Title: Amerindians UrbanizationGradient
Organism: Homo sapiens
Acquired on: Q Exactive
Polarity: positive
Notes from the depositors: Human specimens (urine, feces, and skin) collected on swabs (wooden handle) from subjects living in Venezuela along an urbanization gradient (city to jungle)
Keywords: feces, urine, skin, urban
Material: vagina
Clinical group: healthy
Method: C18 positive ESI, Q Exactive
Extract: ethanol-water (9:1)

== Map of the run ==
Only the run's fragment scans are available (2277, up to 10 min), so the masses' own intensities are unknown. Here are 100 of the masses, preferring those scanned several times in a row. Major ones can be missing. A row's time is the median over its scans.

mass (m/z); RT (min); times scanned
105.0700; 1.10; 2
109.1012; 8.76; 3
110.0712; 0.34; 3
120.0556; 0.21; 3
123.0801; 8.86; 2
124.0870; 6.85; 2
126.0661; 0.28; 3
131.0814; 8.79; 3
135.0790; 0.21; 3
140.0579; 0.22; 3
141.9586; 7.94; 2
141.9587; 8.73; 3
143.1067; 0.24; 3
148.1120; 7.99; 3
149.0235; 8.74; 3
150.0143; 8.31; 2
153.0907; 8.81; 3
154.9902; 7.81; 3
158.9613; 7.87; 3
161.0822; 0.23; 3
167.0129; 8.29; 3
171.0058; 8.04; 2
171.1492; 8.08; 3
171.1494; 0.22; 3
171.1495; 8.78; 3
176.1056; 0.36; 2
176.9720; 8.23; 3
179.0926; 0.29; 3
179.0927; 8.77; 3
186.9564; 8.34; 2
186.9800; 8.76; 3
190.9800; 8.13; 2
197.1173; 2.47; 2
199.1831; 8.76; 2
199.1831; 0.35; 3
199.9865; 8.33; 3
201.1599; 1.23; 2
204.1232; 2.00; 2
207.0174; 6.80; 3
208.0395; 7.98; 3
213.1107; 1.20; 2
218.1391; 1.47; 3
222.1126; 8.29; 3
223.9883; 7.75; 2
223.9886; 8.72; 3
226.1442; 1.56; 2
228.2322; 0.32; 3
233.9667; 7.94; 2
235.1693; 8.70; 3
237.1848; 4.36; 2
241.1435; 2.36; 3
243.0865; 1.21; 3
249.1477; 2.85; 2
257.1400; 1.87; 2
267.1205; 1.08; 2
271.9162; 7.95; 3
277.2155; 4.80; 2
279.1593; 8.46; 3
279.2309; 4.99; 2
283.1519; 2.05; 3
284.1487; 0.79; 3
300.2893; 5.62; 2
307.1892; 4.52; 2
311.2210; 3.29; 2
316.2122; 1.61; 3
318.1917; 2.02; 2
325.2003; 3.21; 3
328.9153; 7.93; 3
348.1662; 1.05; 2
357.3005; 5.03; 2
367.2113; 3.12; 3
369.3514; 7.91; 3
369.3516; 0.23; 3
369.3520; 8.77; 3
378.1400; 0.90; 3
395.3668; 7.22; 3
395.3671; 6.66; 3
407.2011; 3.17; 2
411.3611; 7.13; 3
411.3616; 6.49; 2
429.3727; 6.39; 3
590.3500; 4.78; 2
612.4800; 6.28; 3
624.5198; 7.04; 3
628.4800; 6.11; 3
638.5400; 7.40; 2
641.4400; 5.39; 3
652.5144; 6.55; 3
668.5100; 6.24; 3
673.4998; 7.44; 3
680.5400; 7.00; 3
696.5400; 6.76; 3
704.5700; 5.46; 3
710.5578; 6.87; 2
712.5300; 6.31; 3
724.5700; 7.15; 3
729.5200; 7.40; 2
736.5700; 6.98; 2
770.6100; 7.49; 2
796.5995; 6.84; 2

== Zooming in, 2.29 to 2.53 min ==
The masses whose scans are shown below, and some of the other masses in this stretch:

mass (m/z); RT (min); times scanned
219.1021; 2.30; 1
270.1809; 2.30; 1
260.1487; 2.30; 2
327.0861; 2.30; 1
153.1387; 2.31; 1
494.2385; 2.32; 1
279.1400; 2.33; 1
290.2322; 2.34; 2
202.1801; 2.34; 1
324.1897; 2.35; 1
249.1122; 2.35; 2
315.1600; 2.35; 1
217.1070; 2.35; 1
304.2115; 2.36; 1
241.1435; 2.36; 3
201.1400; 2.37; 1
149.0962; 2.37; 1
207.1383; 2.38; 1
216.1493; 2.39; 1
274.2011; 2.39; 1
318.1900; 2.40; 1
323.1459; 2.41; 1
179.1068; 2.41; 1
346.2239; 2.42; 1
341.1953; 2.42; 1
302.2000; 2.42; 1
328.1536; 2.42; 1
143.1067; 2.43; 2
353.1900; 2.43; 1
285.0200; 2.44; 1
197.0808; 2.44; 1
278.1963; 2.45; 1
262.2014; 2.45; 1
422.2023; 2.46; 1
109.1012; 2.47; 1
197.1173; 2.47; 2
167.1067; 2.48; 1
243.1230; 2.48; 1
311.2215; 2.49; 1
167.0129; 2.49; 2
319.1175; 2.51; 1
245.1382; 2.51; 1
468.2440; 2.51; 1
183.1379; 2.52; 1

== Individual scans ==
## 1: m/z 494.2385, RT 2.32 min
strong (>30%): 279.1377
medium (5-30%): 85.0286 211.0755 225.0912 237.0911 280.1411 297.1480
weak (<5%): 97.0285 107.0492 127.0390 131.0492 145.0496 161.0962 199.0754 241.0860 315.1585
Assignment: Peaks explained: 297.1480 C19H21O3+, 211.0755 C14H11O2+. Likely formula C25H32O9 ([M+NH4]+, ion C25H36NO9+). Some main peaks are unassigned, so the spectrum may be mixed.

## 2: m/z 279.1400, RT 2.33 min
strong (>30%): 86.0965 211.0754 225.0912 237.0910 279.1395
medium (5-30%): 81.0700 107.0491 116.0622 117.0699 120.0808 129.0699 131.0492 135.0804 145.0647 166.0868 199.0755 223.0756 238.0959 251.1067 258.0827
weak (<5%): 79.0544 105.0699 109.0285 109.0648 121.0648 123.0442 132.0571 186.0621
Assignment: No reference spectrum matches. No formula scored well. Small ions: 129.0699 C10H9+, 117.0699 C9H9+, 81.0700 C6H9+.

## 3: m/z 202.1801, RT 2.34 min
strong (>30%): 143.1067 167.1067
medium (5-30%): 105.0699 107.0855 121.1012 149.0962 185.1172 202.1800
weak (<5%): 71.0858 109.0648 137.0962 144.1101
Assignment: Likely Hexanoylcholine, CCCCCC(=O)OCC[N+](C)(C)C (C11H24NO2, [M]+). Class: Organonitrogen compounds.
Possible structures for C11H24NO2 [M]+ (probability): Hexanoylcholine, CCCCCC(=O)OCC[N+](C)(C)C: 72%; something else: 28%

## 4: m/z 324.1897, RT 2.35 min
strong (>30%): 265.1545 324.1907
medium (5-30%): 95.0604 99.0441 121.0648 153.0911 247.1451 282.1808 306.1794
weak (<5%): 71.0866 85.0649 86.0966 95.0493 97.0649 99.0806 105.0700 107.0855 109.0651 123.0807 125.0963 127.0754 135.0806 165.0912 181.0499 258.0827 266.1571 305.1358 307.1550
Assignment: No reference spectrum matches. Formula candidates: C14H27N3NaO4+ 0.10. Small ions: 109.0651 C7H9O+, 95.0604 C5H7N2+, 95.0493 C6H7O+.

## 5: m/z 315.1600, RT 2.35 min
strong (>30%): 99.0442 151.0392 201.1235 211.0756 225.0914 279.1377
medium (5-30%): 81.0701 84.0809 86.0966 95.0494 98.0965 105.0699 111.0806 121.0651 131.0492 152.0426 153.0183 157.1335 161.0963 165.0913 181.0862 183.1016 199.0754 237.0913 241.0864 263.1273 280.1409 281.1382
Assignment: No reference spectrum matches. No formula scored well. Small ions: 98.0965 C6H12N+, 95.0494 C6H7O+, 86.0966 C5H12N+, 84.0809 C5H10N+, 81.0701 C6H9+.

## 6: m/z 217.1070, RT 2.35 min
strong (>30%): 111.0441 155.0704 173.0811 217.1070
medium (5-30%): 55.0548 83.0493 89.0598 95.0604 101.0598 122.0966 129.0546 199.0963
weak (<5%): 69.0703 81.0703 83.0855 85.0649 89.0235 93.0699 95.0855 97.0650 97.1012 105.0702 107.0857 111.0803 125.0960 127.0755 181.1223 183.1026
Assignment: Tentatively Lactone G (AA-DEG), O=C1CCCCC(=O)OCCOCCO1 (C10H16O5, [M+H]+).
Possible structures for C10H16O5 [M+H]+ (probability): Lactone G (AA-DEG), O=C1CCCCC(=O)OCCOCCO1: 60%; something else: 40%

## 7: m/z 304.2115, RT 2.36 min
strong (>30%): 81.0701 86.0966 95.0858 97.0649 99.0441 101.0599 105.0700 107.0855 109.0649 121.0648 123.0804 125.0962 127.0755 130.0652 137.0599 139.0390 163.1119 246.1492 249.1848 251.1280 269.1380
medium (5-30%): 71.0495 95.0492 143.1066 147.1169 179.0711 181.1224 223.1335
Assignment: A weak lead: CAR 8:0;O, C15H29NO5, [M+H]+. A better scan would help confirm this.

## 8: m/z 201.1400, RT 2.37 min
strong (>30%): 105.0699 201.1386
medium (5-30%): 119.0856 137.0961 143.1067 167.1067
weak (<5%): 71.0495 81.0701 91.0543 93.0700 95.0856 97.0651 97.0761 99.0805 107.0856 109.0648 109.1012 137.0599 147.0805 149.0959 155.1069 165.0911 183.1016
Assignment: Tentative composition C13H17N2+.

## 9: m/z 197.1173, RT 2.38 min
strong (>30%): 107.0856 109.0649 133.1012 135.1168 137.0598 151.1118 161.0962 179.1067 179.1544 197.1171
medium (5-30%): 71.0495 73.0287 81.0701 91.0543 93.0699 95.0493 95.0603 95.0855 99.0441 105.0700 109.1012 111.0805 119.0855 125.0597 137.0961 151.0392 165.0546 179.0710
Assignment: Fragment formulas: 179.1067 C11H15O2+, 161.0962 C11H13O+, 137.0598 C8H9O2+, 109.0649 C7H9O+. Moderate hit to Loliolide, CC1(C)CC(O)CC2(C)OC(=O)C=C12; C11H16O3 as [M+H]+. The formula is firmer than the structure.

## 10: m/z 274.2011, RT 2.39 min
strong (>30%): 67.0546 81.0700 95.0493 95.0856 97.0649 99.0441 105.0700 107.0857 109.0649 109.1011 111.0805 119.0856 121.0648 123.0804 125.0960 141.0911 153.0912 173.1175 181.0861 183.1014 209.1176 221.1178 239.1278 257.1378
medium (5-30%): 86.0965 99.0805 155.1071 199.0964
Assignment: The ion is C14H28NO4+.

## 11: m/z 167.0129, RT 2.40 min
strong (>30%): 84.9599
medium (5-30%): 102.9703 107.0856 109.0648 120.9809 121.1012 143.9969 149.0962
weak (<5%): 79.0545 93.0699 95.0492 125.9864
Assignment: Reads as inorganic or metal-containing ion.

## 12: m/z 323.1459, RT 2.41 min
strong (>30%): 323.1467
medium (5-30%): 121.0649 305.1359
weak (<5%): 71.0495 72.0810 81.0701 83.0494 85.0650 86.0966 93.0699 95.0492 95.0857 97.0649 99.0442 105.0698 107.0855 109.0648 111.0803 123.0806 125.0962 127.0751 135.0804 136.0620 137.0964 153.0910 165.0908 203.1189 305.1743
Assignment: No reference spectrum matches. Formula candidates: C12H23N2O8+ 0.32. Losses from the precursor: H2O to 305.1359. Small ions: 107.0855 C8H11+, 105.0698 C8H9+, 93.0699 C7H9+, 86.0966 C5H12N+, 81.0701 C6H9+.

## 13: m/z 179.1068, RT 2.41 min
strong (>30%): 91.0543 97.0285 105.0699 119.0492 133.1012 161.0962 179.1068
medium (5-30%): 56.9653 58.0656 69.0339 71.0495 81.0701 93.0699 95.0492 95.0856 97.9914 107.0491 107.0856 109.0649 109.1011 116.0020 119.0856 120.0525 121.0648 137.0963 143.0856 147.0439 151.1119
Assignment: Appears at about the same time as scan 9, and the two masses fit one molecule, C11H16O3, as [M+H]+ there and [M+H-H2O]+ here. That would make the ion C11H15O2+.

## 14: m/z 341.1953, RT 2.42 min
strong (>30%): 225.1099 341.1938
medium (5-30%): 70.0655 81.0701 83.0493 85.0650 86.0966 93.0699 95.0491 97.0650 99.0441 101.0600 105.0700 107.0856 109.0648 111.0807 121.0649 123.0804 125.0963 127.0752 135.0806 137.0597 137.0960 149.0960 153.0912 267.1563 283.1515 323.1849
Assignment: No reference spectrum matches. No formula scored well. Losses from the precursor: H2O to 323.1849. Small ions: 111.0807 C7H11O+, 107.0856 C8H11+, 86.0966 C5H12N+, 85.0650 C5H9O+, 83.0493 C5H7O+.

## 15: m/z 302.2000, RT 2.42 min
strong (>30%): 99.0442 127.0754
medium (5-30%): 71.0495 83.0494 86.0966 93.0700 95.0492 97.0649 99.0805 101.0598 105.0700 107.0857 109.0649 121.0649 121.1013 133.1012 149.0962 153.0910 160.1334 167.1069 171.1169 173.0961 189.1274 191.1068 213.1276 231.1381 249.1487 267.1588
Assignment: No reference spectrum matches. No formula scored well. Small ions: 107.0857 C8H11+, 93.0700 C7H9+, 86.0966 C5H12N+, 83.0494 C5H7O+, 71.0495 C4H7O+.

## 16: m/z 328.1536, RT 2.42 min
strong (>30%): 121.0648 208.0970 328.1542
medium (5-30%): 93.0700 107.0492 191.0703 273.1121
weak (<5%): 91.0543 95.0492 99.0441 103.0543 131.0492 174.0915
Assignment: Assigned ions: 208.0970 C11H14NO3+, 191.0703 C11H11O3+, 121.0648 C8H9O+, 107.0492 C7H7O+. Tentatively COc1cc(C=CC=NCCc2ccc(O)cc2)cc(OC)c1O (C19H21NO4, [M+H]+).
Possible structures for C19H21NO4 [M+H]+ (probability): COc1cc(C=CC=NCCc2ccc(O)cc2)cc(OC)c1O: 53%; something else: 47%

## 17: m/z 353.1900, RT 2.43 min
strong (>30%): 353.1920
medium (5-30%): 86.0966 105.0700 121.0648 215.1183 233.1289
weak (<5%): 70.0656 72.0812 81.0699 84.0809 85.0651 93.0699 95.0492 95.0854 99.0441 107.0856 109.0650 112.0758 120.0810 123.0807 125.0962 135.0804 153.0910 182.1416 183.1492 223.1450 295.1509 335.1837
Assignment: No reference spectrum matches. Formula candidates: C18H29N2O3S+ 0.14. Small ions: 109.0650 C7H9O+, 105.0700 C8H9+, 93.0699 C7H9+, 86.0966 C5H12N+, 72.0812 C4H10N+.

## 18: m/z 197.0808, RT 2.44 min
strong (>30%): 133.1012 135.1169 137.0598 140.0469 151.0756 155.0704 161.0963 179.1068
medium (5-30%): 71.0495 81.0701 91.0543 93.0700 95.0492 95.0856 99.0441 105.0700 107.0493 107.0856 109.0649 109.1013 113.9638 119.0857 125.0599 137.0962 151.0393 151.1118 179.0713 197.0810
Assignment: Assigned ions: 155.0704 C8H11O3+, 151.0756 C9H11O2+, 151.0393 C8H7O3+, 137.0598 C8H9O2+, 109.0649 C7H9O+, 107.0856 C8H11+. Likely formula C10H12O4 ([M+H]+, ion C10H13O4+).

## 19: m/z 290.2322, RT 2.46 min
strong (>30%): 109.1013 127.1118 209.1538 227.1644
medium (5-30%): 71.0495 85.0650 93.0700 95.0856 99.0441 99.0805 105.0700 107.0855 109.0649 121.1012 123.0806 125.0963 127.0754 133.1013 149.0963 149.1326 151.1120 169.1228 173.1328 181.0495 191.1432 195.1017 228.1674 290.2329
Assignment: Likely formula C15H28O4 ([M+NH4]+, ion C15H32NO4+).

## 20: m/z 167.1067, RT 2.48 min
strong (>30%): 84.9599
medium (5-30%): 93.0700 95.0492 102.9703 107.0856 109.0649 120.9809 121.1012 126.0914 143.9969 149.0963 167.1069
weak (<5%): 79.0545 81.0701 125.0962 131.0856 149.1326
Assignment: Likely formula C10H14O2 ([M+H]+, ion C10H15O2+). Some main peaks are unassigned, so the spectrum may be mixed.

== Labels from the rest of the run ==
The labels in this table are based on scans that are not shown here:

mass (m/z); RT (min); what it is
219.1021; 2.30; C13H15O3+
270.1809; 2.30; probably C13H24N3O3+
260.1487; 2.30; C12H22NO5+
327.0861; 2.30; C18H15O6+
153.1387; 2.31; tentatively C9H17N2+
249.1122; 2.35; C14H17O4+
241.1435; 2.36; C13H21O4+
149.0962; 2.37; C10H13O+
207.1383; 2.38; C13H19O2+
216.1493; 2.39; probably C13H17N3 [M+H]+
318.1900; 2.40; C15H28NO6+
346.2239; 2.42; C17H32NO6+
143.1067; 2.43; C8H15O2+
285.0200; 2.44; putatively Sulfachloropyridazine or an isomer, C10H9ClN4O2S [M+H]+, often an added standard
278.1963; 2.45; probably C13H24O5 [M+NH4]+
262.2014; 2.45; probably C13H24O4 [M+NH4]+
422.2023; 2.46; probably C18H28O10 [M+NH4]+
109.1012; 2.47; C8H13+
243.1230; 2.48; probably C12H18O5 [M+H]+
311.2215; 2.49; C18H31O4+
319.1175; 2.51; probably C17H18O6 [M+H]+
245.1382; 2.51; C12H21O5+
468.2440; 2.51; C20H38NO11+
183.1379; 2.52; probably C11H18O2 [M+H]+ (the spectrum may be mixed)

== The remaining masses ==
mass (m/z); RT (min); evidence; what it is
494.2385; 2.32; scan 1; probably C25H32O9 [M+NH4]+ (the spectrum may be mixed)
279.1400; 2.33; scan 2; unknown
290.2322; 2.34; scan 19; probably C15H28O4 [M+NH4]+
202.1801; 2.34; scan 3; likely Hexanoylcholine, C11H24NO2 [M]+
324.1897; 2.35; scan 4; unknown
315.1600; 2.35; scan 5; unknown
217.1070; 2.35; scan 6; tentatively Lactone G (AA-DEG), C10H16O5 [M+H]+, usually a lab contaminant
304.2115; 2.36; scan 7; tentatively CAR 8:0;O, C15H29NO5 [M+H]+
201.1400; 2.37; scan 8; tentatively C13H17N2+
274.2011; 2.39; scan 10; C14H28NO4+
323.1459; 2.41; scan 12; unknown
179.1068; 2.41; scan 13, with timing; probably [M+H-H2O]+ of the molecule that gives 197.1173 (tentatively Loliolide or an isomer)
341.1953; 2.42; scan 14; unknown
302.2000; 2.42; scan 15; unknown
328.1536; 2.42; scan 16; tentatively COc1cc(C=CC=NCCc2ccc(O)cc2)cc(OC)c1O, C19H21NO4 [M+H]+
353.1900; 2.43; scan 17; unknown
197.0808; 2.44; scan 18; probably C10H12O4 [M+H]+
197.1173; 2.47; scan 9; tentatively Loliolide or an isomer, C11H16O3 [M+H]+
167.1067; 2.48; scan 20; probably C10H14O2 [M+H]+ (the spectrum may be mixed)
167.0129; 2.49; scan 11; probably an inorganic or metal-containing ion

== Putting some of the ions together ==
- At 2.47 min, 2 masses probably come from one molecule, tentatively Loliolide or an isomer (C11H16O3): 197.1173 [M+H]+ and 179.1068 [M+H-H2O]+.